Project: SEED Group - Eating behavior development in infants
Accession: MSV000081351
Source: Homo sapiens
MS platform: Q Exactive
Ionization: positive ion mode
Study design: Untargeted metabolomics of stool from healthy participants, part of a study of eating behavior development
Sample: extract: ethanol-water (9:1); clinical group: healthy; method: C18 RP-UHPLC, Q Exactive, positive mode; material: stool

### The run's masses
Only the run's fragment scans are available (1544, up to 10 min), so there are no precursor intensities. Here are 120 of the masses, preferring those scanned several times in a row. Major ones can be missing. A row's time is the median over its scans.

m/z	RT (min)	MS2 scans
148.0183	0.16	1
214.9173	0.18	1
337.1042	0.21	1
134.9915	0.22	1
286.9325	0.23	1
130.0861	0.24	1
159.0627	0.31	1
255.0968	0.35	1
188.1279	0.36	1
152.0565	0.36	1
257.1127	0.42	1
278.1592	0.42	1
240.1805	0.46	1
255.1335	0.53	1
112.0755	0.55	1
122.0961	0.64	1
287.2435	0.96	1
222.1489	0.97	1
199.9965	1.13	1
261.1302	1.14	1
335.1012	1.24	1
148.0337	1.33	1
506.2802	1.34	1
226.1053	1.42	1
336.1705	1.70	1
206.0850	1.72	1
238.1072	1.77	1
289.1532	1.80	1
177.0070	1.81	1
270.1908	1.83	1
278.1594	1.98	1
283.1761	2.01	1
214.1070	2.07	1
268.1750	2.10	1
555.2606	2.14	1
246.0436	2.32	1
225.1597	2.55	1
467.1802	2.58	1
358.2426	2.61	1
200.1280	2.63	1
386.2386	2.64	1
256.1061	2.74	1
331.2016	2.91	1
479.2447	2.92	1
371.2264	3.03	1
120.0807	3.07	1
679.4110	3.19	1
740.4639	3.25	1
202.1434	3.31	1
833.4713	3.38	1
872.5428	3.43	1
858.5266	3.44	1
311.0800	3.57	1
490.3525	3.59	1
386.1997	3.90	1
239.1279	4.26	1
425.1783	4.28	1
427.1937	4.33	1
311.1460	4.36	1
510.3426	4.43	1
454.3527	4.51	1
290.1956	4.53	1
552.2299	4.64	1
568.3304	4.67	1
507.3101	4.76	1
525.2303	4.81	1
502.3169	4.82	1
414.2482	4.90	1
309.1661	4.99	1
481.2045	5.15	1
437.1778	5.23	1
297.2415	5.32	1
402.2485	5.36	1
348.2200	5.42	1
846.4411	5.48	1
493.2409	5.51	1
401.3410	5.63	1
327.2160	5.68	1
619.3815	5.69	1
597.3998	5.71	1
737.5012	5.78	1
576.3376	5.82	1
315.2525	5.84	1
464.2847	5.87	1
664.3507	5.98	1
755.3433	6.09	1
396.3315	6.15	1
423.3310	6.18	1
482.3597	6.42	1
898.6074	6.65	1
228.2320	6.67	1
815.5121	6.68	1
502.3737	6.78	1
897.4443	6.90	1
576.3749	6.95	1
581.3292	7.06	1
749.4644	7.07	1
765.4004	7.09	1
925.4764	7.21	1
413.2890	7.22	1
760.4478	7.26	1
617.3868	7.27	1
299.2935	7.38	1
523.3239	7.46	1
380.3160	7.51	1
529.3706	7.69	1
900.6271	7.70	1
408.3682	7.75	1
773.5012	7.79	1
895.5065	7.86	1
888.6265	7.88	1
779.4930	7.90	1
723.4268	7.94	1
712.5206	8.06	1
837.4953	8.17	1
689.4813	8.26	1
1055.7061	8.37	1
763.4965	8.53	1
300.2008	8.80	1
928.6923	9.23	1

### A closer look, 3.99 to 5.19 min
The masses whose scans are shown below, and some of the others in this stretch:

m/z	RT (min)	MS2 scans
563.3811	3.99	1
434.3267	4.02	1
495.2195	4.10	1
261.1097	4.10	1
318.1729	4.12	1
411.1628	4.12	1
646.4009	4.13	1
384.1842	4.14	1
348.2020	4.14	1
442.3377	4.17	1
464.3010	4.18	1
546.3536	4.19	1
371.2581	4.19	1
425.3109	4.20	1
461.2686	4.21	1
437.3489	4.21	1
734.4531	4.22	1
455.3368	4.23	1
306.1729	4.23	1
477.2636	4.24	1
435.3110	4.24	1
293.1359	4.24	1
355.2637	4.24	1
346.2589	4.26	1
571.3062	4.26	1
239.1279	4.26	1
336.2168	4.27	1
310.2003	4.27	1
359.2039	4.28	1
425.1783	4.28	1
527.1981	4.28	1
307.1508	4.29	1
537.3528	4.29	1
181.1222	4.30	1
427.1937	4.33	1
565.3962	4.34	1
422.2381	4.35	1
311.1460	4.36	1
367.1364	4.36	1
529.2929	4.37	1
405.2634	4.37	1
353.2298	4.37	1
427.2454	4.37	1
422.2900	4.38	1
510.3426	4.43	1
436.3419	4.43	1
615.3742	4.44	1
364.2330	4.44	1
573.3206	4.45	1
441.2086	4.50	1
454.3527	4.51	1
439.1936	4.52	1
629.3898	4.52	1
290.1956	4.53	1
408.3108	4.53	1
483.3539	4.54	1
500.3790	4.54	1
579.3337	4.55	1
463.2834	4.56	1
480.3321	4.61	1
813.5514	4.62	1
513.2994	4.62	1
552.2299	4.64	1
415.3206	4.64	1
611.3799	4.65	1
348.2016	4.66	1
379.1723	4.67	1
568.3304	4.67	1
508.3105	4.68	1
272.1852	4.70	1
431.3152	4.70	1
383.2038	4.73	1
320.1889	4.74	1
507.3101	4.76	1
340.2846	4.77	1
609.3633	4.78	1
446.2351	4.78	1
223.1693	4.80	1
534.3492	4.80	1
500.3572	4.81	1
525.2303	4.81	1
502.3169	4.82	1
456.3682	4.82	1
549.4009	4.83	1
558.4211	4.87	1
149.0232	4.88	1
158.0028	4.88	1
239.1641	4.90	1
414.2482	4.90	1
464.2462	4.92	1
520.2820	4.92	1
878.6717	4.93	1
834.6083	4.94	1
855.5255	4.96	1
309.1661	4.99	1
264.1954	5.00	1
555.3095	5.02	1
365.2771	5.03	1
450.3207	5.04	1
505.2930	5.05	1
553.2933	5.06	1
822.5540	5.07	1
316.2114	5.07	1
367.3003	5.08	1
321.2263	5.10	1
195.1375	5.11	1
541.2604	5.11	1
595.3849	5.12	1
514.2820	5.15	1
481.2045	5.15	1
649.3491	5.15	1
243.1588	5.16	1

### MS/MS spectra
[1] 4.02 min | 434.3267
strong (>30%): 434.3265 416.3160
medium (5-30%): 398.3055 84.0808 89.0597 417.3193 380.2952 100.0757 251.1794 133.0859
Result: C26H44NO4+; most likely C26H43NO4 as [M+H]+. No structure assigned. Likely class: Steroids and steroid derivatives.
Fragment ions:
  434.3265 C26H44NO4+ precursor
  416.3160 C26H42NO3+ loss of H2O
  398.3055 C26H40NO2+ loss of 2 H2O
  380.2952 C26H38NO+ loss of 3 H2O
  100.0757 C5H10NO+
  84.0808 C5H10N+

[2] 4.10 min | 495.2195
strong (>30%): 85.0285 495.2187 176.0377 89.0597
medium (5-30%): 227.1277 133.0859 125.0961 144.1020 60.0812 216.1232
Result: By mass alone: 144.1020 C7H14NO2+, 125.0961 C8H13O+, 89.0597 C4H9O2+, 85.0285 C4H5O2+, 60.0812 C3H10N+. Commonly read as 89.0597 (polyethylene glycol unit), 85.0285 (the acylcarnitine marker), though other structures fit.

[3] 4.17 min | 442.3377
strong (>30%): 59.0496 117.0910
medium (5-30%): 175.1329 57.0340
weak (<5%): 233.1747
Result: [M+NH4]+ of C21H44O8, probably PPG (7), CC(O)COC(C)COC(C)COC(C)COC(C)COC(C)COC(C)CO. Likely class: Organooxygen compounds.
Fragment ions:
  175.1329 C9H19O3+
  117.0910 C6H13O2+
  59.0496 C3H7O+
  57.0340 C3H5O+
Structure candidates for C21H44O8 [M+NH4]+, most likely first:
  PPG (7), CC(O)COC(C)COC(C)COC(C)COC(C)COC(C)COC(C)CO: 86%
  CC(O)COCC(C)OCC(C)OCC(C)OCC(C)OCC(C)OCC(C)O: 3%
  not listed: 11%

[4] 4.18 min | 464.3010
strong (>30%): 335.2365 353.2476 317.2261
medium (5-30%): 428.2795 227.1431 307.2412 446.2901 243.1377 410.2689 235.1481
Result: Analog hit: a known compound | CC(CCC(=O)OCCN)C1CCC2C3C(O)CC4CC(O)CCC4(C)C3CC(=O)C12C | [M+H]+ | delta +13.9793 | +O -H2. So [M+H]+ of C26H41NO6. Likely change: CH2 oxidized to a carbonyl. The link is tentative.
Fragment ions:
  446.2901 C26H40NO5+ loss of H2O
  428.2795 C26H38NO4+ loss of 2 H2O
  410.2689 C26H36NO3+ loss of 3 H2O
  353.2476 C24H33O2+
  335.2365 C24H31O+
  317.2261 C24H29+
  307.2412 C23H31+
  243.1377 C16H19O2+
  227.1431 C16H19O+

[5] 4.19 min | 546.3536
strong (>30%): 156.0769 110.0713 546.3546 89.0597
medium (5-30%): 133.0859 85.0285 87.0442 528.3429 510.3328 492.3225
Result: Tentative: His-CA (C30H47N3O6, [M+H]+), CC(CCC(=O)NC(Cc1c[nH]cn1)C(=O)O)C1CCC2C3C(O)CC4CC(O)CCC4(C)C3CC(O)C12C, or a close isomer. The spectrum does not separate it from His-bMCA (CC(CCC(=O)NC(Cc1c[nH]cn1)C(=O)O)C1CCC2C3C(O)C(O)C4CC(O)CCC4(C)C3CCC12C).
Fragment ions:
  546.3546 C30H48N3O6+ precursor
  528.3429 C30H46N3O5+ loss of H2O
  510.3328 C30H44N3O4+ loss of 2 H2O
  492.3225 C30H42N3O3+ loss of 3 H2O
  156.0769 C6H10N3O2+
  110.0713 C5H8N3+

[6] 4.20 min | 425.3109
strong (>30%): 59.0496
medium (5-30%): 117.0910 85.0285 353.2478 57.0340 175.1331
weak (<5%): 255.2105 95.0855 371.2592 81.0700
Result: Comes out with scan 3, and the two masses fit one molecule, C21H44O8, as [M+NH4]+ there and [M+H]+ here. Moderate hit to PPG (7), CC(O)COC(C)COC(C)COC(C)COC(C)COC(C)COC(C)CO; C21H44O8 as [M+H]+. The formula is firmer than the structure. Compound class: Organooxygen compounds.
Fragment ions:
  175.1331 C9H19O3+
  117.0910 C6H13O2+
  59.0496 C3H7O+
  57.0340 C3H5O+

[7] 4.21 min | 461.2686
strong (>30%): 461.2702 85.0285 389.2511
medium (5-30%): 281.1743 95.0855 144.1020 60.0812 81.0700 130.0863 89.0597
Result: By mass alone: 144.1020 C7H14NO2+, 130.0863 C6H12NO2+, 95.0855 C7H11+, 89.0597 C4H9O2+, 85.0285 C4H5O2+, 81.0700 C6H9+, 60.0812 C3H10N+. Commonly read as 85.0285 (the acylcarnitine marker), though other structures fit.

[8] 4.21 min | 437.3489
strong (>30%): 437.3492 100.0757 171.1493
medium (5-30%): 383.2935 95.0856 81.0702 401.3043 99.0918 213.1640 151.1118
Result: By mass alone: 171.1493 C9H19N2O+, 151.1118 C10H15O+, 100.0757 C5H10NO+, 99.0918 C5H11N2+, 95.0856 C7H11+, 81.0702 C6H9+. Tentative formulas, best first: C24H45N4O3+ 0.21.

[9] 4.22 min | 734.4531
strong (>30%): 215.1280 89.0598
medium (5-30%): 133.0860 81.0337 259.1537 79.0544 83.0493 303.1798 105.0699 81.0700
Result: Ion formula probably C33H68NO16+. Another ion of the same compound would help confirm this.
Fragment ions:
  303.1798 C15H27O6+
  259.1537 C13H23O5+
  215.1280 C11H19O4+
  105.0699 C8H9+
  89.0598 C4H9O2+
  83.0493 C5H7O+
  81.0700 C6H9+
  81.0337 C5H5O+
  79.0544 C6H7+

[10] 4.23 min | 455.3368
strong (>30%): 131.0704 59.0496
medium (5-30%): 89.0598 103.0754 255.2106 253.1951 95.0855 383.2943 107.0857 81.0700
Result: Tentative formulas, best first: C26H47O6+ 0.63. If right, neutral C26H46O6, [M+H]+. Under C26H47O6+: assigned product ions: 383.2943 C26H39O2+, 131.0704 C6H11O3+, 107.0857 C8H11+, 103.0754 C5H11O2+, 95.0855 C7H11+, 81.0700 C6H9+, 59.0496 C3H7O+.

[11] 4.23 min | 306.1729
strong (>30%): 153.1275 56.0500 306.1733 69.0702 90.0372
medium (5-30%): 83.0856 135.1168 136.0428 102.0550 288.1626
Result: C14H28NO4S+; most likely C14H27NO4S as [M+H]+. No structure assigned. Likely class: Carboxylic acids and derivatives.
Fragment ions:
  306.1733 C14H28NO4S+ precursor
  288.1626 C14H26NO3S+ loss of H2O
  153.1275 C10H17O+
  136.0428 C4H10NO2S+
  135.1168 C10H15+
  102.0550 C4H8NO2+
  90.0372 C3H8NS+
  83.0856 C6H11+
  69.0702 C5H9+
  56.0500 C3H6N+

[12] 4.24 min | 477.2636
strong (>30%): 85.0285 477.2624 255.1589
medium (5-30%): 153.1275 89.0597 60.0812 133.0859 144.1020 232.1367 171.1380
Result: C22H41N2O7S+; most likely C22H40N2O7S as [M+H]+. No structure assigned.
Fragment ions:
  477.2624 C22H41N2O7S+ precursor
  255.1589 C14H23O4+
  232.1367 C11H22NO2S+
  171.1380 C10H19O2+
  153.1275 C10H17O+
  144.1020 C7H14NO2+
  89.0597 C4H9O2+
  85.0285 C4H5O2+
  60.0812 C3H10N+
Structure candidates for C22H40N2O7S [M+H]+, most likely first:
  CCCCCCCC(CC(=O)OC(CC(=O)[O-])C[N+](C)(C)C)SCC(NC(C)=O)C(=O)O (in silico): 13%
  not listed: 87%

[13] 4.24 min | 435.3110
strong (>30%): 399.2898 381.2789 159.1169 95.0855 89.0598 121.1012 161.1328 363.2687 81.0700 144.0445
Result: Precursor loses 2 H2O to 399.2898, 3 H2O to 381.2789. By mass alone: 161.1328 C12H17+, 159.1169 C12H15+, 121.1012 C9H13+, 95.0855 C7H11+, 89.0598 C4H9O2+, 81.0700 C6H9+. Commonly read as 89.0598 (polyethylene glycol unit), though other structures fit.

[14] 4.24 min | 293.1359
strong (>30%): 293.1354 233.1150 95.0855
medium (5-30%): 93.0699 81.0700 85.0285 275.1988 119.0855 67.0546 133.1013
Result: Precursor loses C2H4O2 to 233.1150. By mass alone: 119.0855 C9H11+, 95.0855 C7H11+, 93.0699 C7H9+, 85.0285 C4H5O2+, 81.0700 C6H9+, 67.0546 C5H7+.

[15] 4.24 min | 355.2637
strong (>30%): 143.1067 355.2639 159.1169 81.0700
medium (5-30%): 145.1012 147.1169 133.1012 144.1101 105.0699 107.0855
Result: Ion formula probably C24H35O2+.
Fragment ions:
  355.2639 C24H35O2+ precursor
  159.1169 C12H15+
  147.1169 C11H15+
  145.1012 C11H13+
  143.1067 C8H15O2+
  107.0855 C8H11+
  105.0699 C8H9+
  81.0700 C6H9+

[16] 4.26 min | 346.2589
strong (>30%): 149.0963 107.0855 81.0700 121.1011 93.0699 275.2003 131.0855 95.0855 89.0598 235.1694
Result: Ion formula probably C18H36NO5+.
Fragment ions:
  275.2003 C18H27O2+
  235.1694 C15H23O2+
  149.0963 C10H13O+
  131.0855 C10H11+
  121.1011 C9H13+
  107.0855 C8H11+
  95.0855 C7H11+
  93.0699 C7H9+
  81.0700 C6H9+

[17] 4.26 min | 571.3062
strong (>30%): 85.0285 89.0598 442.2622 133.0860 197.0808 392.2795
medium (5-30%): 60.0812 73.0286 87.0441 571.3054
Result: Precursor loses C5H7NO3 to 442.2622. By mass alone: 89.0598 C4H9O2+, 87.0441 C4H7O2+, 85.0285 C4H5O2+, 73.0286 C3H5O2+, 60.0812 C3H10N+. Commonly read as 89.0598 (polyethylene glycol unit), 85.0285 (the acylcarnitine marker), though other structures fit.

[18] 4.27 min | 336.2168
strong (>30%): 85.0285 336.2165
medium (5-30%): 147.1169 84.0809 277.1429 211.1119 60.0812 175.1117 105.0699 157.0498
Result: A weak lead: CAR 12:4, C19H29NO4, [M+H]+.
Fragment ions:
  336.2165 C19H30NO4+ precursor
  277.1429 C16H21O4+ loss of C3H9N
  175.1117 C12H15O+
  157.0498 C7H9O4+
  147.1169 C11H15+
  105.0699 C8H9+
  85.0285 C4H5O2+
  84.0809 C5H10N+
  60.0812 C3H10N+

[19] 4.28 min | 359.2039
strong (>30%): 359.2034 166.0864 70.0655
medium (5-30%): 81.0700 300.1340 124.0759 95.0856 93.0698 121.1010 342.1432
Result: By mass alone: 124.0759 C7H10NO+, 121.1010 C9H13+, 95.0856 C7H11+, 93.0698 C7H9+, 81.0700 C6H9+, 70.0655 C4H8N+. Commonly read as 70.0655 (proline immonium), though other structures fit.

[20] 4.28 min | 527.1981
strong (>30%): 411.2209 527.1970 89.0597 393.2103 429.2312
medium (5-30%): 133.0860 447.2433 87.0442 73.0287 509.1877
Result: Precursor loses H2O to 509.1877, SO3 to 447.2433. By mass alone: 89.0597 C4H9O2+, 87.0442 C4H7O2+, 73.0287 C3H5O2+. Commonly read as 89.0597 (polyethylene glycol unit), though other structures fit. Tentative formulas, best first: C23H35N4O6S2+ 0.12.

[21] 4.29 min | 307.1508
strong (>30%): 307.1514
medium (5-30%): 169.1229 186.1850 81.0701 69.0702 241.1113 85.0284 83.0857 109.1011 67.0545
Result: By mass alone: 169.1229 C10H17O2+, 109.1011 C8H13+, 85.0284 C4H5O2+, 83.0857 C6H11+, 81.0701 C6H9+, 69.0702 C5H9+, 67.0545 C5H7+. Tentative formulas, best first: C13H27N2O2S2+ 0.28.

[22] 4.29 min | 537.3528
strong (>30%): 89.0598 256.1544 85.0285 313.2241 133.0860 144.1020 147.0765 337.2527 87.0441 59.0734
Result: Ion formula probably C29H49N2O7+.
Fragment ions:
  256.1544 C13H22NO4+
  147.0765 C5H11N2O3+
  144.1020 C7H14NO2+
  87.0441 C4H7O2+
  85.0285 C4H5O2+

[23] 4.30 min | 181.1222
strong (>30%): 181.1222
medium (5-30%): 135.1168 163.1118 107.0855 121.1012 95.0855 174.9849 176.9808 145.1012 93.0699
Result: [M+H]+ of C11H16O2, probably Dihydroactinidiolide, CC1(C)CCCC2(C)OC(=O)C=C12. Likely class: Benzofurans.
Fragment ions:
  181.1222 C11H17O2+ precursor
  163.1118 C11H15O+ loss of H2O
  145.1012 C11H13+ loss of 2 H2O
  135.1168 C10H15+ loss of CH2O2
  121.1012 C9H13+ loss of C2H4O2
  107.0855 C8H11+ loss of C3H6O2
  95.0855 C7H11+ loss of C4H6O2
  93.0699 C7H9+ loss of C4H8O2
Structure candidates for C11H16O2 [M+H]+, most likely first:
  Dihydroactinidiolide, CC1(C)CCCC2(C)OC(=O)C=C12: 80%
  not listed: 20%

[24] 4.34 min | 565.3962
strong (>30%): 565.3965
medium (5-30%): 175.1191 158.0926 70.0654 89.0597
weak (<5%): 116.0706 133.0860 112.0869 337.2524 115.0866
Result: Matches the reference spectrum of Arg-CA. Formula C30H52N4O6, ion [M+H]+, structure CC(CCC(=O)NC(CCCN=C(N)N)C(=O)O)C1CCC2C3C(O)CC4CC(O)CCC4(C)C3CC(O)C12C.
Fragment ions:
  565.3965 C30H53N4O6+ precursor
  175.1191 C6H15N4O2+ (*NC(CCCN=C(N)N)C(=O)O)
  158.0926 C6H12N3O2+ (*C(CCCN=C(N)N)C(=O)O)
  116.0706 C5H10NO2+
  115.0866 C5H11N2O+
  112.0869 C5H10N3+
  70.0654 C4H8N+

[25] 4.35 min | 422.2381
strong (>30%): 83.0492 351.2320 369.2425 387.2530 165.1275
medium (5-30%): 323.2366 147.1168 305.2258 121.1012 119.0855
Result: C19H36NO9+; most likely C19H32O9 as [M+NH4]+. No structure assigned.
Fragment ions:
  165.1275 C11H17O+
  147.1168 C11H15+
  121.1012 C9H13+
  119.0855 C9H11+
  83.0492 C5H7O+

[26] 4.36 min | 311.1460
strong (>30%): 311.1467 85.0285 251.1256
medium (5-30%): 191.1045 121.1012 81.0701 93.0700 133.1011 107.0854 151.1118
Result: C14H24NaO6+; most likely C14H24O6 as [M+Na]+. No structure assigned.
Fragment ions:
  311.1467 C14H24NaO6+ precursor
  251.1256 C12H20NaO4+ loss of C2H4O2
  191.1045 C10H16NaO2+
  151.1118 C10H15O+
  121.1012 C9H13+
  107.0854 C8H11+
  93.0700 C7H9+
  85.0285 C4H5O2+
  81.0701 C6H9+

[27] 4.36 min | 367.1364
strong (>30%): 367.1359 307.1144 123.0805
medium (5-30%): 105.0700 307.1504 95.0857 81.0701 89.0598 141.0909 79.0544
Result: Precursor loses C2H4O2 to 307.1144. By mass alone: 141.0909 C8H13O2+, 123.0805 C8H11O+, 105.0700 C8H9+, 95.0857 C7H11+, 89.0598 C4H9O2+, 81.0701 C6H9+, 79.0544 C6H7+. Commonly read as 89.0598 (polyethylene glycol unit), though other structures fit.

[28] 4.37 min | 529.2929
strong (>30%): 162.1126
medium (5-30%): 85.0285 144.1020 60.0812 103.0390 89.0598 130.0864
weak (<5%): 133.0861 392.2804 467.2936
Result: By mass alone: 162.1126 C7H16NO3+, 144.1020 C7H14NO2+, 130.0864 C6H12NO2+, 103.0390 C4H7O3+, 89.0598 C4H9O2+, 85.0285 C4H5O2+, 60.0812 C3H10N+. Commonly read as 85.0285 (the acylcarnitine marker), though other structures fit. Tentative formulas, best first: C26H45N2O7S+ 0.33.

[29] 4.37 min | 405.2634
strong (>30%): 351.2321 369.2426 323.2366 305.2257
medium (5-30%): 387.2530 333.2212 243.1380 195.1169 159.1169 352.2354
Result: Level 2: 3a-7,12-diketo-cholanic-acid | C24H36O5 | [M+H]+ | CC(CCC(=O)O)C1CCC2C3C(=O)CC4CC(O)CCC4(C)C3CC(=O)C12C. (Lipids and lipid-like molecules > Steroids and steroid derivatives).
Fragment ions:
  387.2530 C24H35O4+ loss of H2O
  369.2426 C24H33O3+ loss of 2 H2O
  351.2321 C24H31O2+ loss of 3 H2O
  333.2212 C24H29O+
  323.2366 C23H31O+
  305.2257 C23H29+
  243.1380 C16H19O2+
  195.1169 C15H15+
  159.1169 C12H15+

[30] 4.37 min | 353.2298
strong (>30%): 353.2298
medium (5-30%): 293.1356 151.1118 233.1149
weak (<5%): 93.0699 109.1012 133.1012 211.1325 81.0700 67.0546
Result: C18H34NaO5+; most likely C18H34O5 as [M+Na]+. No structure assigned.
Fragment ions:
  353.2298 C18H34NaO5+ precursor
  211.1325 C12H19O3+
  151.1118 C10H15O+
  109.1012 C8H13+
  93.0699 C7H9+
  81.0700 C6H9+
  67.0546 C5H7+

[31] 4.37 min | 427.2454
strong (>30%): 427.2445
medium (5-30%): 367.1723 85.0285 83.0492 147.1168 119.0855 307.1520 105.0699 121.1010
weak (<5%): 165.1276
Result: Appears at about the same time as scan 29, and the two masses fit one molecule, C24H36O5, as [M+H]+ there and [M+Na]+ here. That would make the ion C24H36NaO5+.
Fragment ions:
  427.2445 C24H36NaO5+ precursor
  307.1520 C15H24NaO5+
  165.1276 C11H17O+
  147.1168 C11H15+
  121.1010 C9H13+
  119.0855 C9H11+
  105.0699 C8H9+
  85.0285 C4H5O2+
  83.0492 C5H7O+

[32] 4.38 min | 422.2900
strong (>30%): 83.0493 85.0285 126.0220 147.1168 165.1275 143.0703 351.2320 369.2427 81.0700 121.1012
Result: Level 3: CAR 17:4;O | C24H39NO5 | [M+H]+.
Fragment ions:
  369.2427 C24H33O3+ loss of 2 H2O + NH3
  351.2320 C24H31O2+
  165.1275 C11H17O+
  147.1168 C11H15+
  143.0703 C7H11O3+
  121.1012 C9H13+
  85.0285 C4H5O2+
  83.0493 C5H7O+
  81.0700 C6H9+

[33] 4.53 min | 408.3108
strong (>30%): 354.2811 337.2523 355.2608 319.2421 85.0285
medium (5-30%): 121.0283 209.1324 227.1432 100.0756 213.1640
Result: Ion formula C24H42NO4+; adduct and structure open. Likely class: Steroids and steroid derivatives.
Fragment ions:
  337.2523 C24H33O+
  319.2421 C24H31+
  213.1640 C16H21+
  209.1324 C16H17+
  121.0283 C7H5O2+
  100.0756 C5H10NO+
  85.0285 C4H5O2+
Structure candidates, most likely first:
  Apocholic acid, CC(CCC(=O)O)C1CCC2=C3CCC4CC(O)CCC4(C)C3CC(O)C21C as [M+NH4]+: 16%
  3a,7k-chenodeoxy-cholic-acid, CC(CCC(=O)O)C1CCC2C3C(=O)CC4CC(O)CCC4(C)C3CCC12C as [M+NH4]+: 12%
  CC(CCC(N)=O)C1CCC2C3C(O)CC4CC(O)CCC4(C)C3CC(O)C12C as [M+H]+: 9%
  not listed: 63%

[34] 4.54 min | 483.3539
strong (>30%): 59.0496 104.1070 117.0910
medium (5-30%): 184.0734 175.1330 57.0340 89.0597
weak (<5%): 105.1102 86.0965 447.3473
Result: C24H51O9+; most likely C24H50O9 as [M+H]+. No structure assigned. Likely class: Organooxygen compounds.
Fragment ions:
  175.1330 C9H19O3+
  117.0910 C6H13O2+
  89.0597 C4H9O2+
  59.0496 C3H7O+
  57.0340 C3H5O+

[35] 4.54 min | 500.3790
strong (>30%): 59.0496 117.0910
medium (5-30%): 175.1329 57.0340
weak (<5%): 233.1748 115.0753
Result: Elutes with scan 34, and the two masses fit one molecule, C24H50O9, as [M+H]+ there and [M+NH4]+ here. [M+NH4]+ of C24H50O9, probably PPG (8), CC(O)COC(C)COC(C)COC(C)COC(C)COC(C)COC(C)COC(C)CO. Likely class: Organooxygen compounds.
Fragment ions:
  175.1329 C9H19O3+
  117.0910 C6H13O2+
  59.0496 C3H7O+
  57.0340 C3H5O+
Structure candidates for C24H50O9 [M+NH4]+, most likely first:
  PPG (8), CC(O)COC(C)COC(C)COC(C)COC(C)COC(C)COC(C)COC(C)CO: 72%
  CC(O)COC(C)COC(C)COC(C)COCC(C)OCC(C)OCC(C)OCC(C)O: 6%
  not listed: 22%

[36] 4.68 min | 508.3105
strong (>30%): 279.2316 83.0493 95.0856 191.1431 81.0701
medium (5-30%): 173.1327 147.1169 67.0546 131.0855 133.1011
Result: C24H46NO10+; most likely C24H42O10 as [M+NH4]+. No structure assigned. Likely class: Fatty Acyls. This scan alone may not settle the call.
Fragment ions:
  279.2316 C18H31O2+
  191.1431 C13H19O+
  173.1327 C13H17+
  147.1169 C11H15+
  131.0855 C10H11+
  95.0856 C7H11+
  83.0493 C5H7O+
  81.0701 C6H9+
  67.0546 C5H7+
Structure candidates for C24H42O10 [M+NH4]+, most likely first:
  12-Hydroxy-13-O-glucuronoside-octadec-9Z-enoate, CCCCCC(O)C(CC=CCCCCCCCC(=O)O)OC1OC(C(=O)O)C(O)C(O)C1O: 9%
  12-O-Glucuronoside-13-hydroxyoctadec-9Z-enoate, CCCCCC(OC1OC(C(=O)O)C(O)C(O)C1O)C(O)CC=CCCCCCCCC(=O)O: 9%
  9-Hydroxy-10-O-glucuronoside-12Z-octadecenoate, CCCCCC=CCC(OC1OC(C(=O)O)C(O)C(O)C1O)C(O)CCCCCCCC(=O)O: 5%
  10-Hydroxy-octadec-12Z-enoate-9-glucuronide, CCCCCC=CCC(O)C(CCCCCCCC(=O)O)OC1OC(C(=O)O)C(O)C(O)C1O: 4%
  not listed: 73%

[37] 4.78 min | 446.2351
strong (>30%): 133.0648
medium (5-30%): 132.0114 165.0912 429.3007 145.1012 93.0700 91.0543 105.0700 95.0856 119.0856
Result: Tentative formulas, best first: C25H36NO4S+ 0.75. If right, neutral C25H35NO4S, [M+H]+. Under C25H36NO4S+: assigned product ions: 165.0912 C10H13O2+, 145.1012 C11H13+, 133.0648 C9H9O+, 132.0114 C4H6NO2S+, 119.0856 C9H11+, 105.0700 C8H9+, 95.0856 C7H11+, 93.0700 C7H9+, 91.0543 C7H7+.

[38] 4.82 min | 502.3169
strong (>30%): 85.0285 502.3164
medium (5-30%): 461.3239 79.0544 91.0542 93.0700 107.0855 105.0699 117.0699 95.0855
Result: A weak lead: CAR 22:7;O2, C29H43NO6, [M+H]+.
Fragment ions:
  502.3164 C29H44NO6+ precursor
  117.0699 C9H9+
  107.0855 C8H11+
  105.0699 C8H9+
  95.0855 C7H11+
  93.0700 C7H9+
  91.0542 C7H7+
  85.0285 C4H5O2+
  79.0544 C6H7+

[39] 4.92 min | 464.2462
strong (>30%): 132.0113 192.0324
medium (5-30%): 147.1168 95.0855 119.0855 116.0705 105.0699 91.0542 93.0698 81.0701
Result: Ion formula probably C25H38NO5S+. Likely class: Carboxylic acids and derivatives.
Fragment ions:
  192.0324 C6H10NO4S+
  147.1168 C11H15+
  132.0113 C4H6NO2S+
  119.0855 C9H11+
  116.0705 C5H10NO2+
  105.0699 C8H9+
  95.0855 C7H11+
  93.0698 C7H9+
  91.0542 C7H7+
  81.0701 C6H9+
Structure candidates for C25H39NO6S [M+H-H2O]+, most likely first:
  N-acetylleukotriene E4, CCCCCC=CCC=CC=CC=CC(SCC(NC(C)=O)C(=O)O)C(O)CCCC(=O)O: 18%
  not listed: 82%

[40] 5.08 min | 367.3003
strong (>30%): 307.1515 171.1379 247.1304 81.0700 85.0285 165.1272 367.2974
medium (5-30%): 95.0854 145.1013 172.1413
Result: Ion formula C26H39O+; adduct and structure open. This scan alone may not settle the call.
Fragment ions:
  367.2974 C26H39O+ precursor
  165.1272 C11H17O+
  145.1013 C11H13+
  95.0854 C7H11+
  81.0700 C6H9+

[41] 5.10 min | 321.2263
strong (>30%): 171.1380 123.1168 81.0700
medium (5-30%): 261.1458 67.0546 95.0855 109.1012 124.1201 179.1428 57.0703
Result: Ion formula probably C16H33O6+.
Fragment ions:
  171.1380 C10H19O2+
  123.1168 C9H15+
  109.1012 C8H13+
  95.0855 C7H11+
  81.0700 C6H9+
  67.0546 C5H7+
  57.0703 C4H9+

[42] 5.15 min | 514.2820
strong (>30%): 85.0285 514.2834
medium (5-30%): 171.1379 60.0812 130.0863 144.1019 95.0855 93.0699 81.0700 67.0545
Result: Tentative formulas, best first: C26H44NO7S+ 0.80. Under C26H44NO7S+: fragments: 171.1379 C10H19O2+, 144.1019 C7H14NO2+, 130.0863 C6H12NO2+, 95.0855 C7H11+, 93.0699 C7H9+, 85.0285 C4H5O2+, 81.0700 C6H9+, 67.0545 C5H7+, 60.0812 C3H10N+.

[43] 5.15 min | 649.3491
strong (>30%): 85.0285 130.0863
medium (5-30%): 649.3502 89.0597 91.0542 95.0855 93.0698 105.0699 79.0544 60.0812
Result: By mass alone: 130.0863 C6H12NO2+, 105.0699 C8H9+, 95.0855 C7H11+, 93.0698 C7H9+, 91.0542 C7H7+, 89.0597 C4H9O2+, 85.0285 C4H5O2+, 79.0544 C6H7+, 60.0812 C3H10N+. Commonly read as 91.0542 (benzyl or tropylium), 89.0597 (polyethylene glycol unit), 85.0285 (the acylcarnitine marker), though other structures fit.

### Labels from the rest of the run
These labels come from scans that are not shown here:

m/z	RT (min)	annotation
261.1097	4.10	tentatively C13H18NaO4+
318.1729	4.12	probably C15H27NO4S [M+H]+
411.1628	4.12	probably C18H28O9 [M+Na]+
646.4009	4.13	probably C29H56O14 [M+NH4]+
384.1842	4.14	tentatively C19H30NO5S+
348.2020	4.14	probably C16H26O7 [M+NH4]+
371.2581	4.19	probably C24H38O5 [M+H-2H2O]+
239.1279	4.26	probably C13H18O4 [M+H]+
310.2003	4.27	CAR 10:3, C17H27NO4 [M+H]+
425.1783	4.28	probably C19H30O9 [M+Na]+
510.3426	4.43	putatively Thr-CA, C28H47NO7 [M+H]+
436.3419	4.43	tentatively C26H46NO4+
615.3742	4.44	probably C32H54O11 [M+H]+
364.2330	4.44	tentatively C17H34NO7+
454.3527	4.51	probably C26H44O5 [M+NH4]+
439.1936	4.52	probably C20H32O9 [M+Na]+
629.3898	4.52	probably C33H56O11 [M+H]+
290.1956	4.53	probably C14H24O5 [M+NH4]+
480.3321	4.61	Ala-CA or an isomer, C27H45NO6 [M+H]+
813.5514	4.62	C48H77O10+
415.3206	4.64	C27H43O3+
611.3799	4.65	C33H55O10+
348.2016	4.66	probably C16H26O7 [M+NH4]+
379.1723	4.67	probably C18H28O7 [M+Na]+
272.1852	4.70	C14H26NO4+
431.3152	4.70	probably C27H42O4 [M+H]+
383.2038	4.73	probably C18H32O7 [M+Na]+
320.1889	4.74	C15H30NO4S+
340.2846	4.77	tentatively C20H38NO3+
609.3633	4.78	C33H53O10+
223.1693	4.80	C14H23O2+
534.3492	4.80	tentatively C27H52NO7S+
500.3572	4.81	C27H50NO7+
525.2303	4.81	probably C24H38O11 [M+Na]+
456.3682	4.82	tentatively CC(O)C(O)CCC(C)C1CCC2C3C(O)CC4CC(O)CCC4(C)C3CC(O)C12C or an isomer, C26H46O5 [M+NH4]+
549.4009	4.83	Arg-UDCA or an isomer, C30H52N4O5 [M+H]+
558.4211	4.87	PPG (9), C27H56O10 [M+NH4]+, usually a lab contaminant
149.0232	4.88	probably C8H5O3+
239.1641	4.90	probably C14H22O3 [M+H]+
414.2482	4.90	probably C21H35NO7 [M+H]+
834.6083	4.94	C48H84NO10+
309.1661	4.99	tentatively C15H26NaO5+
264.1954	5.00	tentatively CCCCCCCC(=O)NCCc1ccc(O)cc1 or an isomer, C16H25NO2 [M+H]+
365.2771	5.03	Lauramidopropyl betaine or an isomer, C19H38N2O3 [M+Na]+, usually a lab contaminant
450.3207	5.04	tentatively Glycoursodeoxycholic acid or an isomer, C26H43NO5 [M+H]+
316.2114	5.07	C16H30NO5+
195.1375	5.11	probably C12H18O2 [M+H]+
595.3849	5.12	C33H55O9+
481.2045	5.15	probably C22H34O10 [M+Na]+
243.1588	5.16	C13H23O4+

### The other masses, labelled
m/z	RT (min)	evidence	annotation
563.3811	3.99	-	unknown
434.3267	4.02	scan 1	probably C26H43NO4 [M+H]+
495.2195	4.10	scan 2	unknown
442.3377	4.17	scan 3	likely PPG (7), C21H44O8 [M+NH4]+, usually a lab contaminant
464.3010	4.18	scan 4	probably C26H41NO6 [M+H]+
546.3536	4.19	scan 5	tentatively His-CA or an isomer, C30H47N3O6 [M+H]+
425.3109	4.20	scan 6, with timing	probably [M+H]+ of the molecule that gives 442.3377 (likely PPG (7)), usually a lab contaminant
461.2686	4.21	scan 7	unknown
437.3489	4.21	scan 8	unknown
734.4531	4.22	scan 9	tentatively C33H68NO16+
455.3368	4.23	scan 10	unknown
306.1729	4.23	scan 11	probably C14H27NO4S [M+H]+
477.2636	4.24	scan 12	probably C22H40N2O7S [M+H]+
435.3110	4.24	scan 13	unknown
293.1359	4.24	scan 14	unknown
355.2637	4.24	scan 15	tentatively C24H35O2+
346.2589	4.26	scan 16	tentatively C18H36NO5+
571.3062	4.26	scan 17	unknown
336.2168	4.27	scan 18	tentatively CAR 12:4, C19H29NO4 [M+H]+
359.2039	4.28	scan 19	unknown
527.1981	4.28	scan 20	unknown
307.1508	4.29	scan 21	unknown
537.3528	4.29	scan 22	tentatively C29H49N2O7+
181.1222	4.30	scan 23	likely Dihydroactinidiolide, C11H16O2 [M+H]+
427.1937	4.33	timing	probably [M+Na]+ of the molecule that gives 422.2381 (C19H32O9)
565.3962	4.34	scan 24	putatively Arg-CA, C30H52N4O6 [M+H]+
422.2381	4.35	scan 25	probably C19H32O9 [M+NH4]+
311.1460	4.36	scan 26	probably C14H24O6 [M+Na]+
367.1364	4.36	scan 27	unknown
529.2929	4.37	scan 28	unknown
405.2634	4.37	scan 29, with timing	putatively 3a-7,12-diketo-cholanic-acid, C24H36O5 [M+H]+, though it may just be [M+H-NH3]+ of the molecule that gives 422.2900 (CAR 17:4;O)
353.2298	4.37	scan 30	probably C18H34O5 [M+Na]+
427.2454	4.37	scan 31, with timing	probably [M+Na]+ of the molecule that gives 405.2634 (putatively 3a-7,12-diketo-cholanic-acid)
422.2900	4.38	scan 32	CAR 17:4;O, C24H39NO5 [M+H]+
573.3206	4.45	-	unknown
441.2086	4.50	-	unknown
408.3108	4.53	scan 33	C24H42NO4+
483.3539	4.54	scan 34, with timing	probably [M+H]+ of the molecule that gives 500.3790 (likely PPG (8)), usually a lab contaminant
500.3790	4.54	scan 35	likely PPG (8), C24H50O9 [M+NH4]+, usually a lab contaminant
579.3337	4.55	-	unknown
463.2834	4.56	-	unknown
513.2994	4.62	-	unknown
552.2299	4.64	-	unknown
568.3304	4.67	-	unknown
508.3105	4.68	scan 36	probably C24H42O10 [M+NH4]+
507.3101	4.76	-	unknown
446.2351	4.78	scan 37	unknown
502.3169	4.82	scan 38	tentatively CAR 22:7;O2, C29H43NO6 [M+H]+
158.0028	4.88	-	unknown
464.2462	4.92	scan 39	tentatively C25H38NO5S+
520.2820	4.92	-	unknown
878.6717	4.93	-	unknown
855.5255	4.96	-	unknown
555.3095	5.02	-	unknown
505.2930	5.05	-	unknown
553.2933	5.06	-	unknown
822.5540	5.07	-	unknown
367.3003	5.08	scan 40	probably C26H39O+
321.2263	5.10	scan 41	tentatively C16H33O6+
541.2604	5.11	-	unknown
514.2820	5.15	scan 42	unknown
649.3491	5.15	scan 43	unknown

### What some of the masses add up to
- At 4.17 min, 2 masses probably come from one molecule, likely PPG (7) (C21H44O8), usually a lab contaminant: 442.3377 [M+NH4]+ and 425.3109 [M+H]+.
- At 4.35 min, 2 masses probably come from one molecule, C19H32O9: 422.2381 [M+NH4]+ and 427.1937 [M+Na]+.
- At 4.37 min, 2 masses probably come from one molecule, putatively 3a-7,12-diketo-cholanic-acid (C24H36O5): 405.2634 [M+H]+ and 427.2454 [M+Na]+.
- At 4.54 min, 2 masses probably come from one molecule, likely PPG (8) (C24H50O9), usually a lab contaminant: 500.3790 [M+NH4]+ and 483.3539 [M+H]+.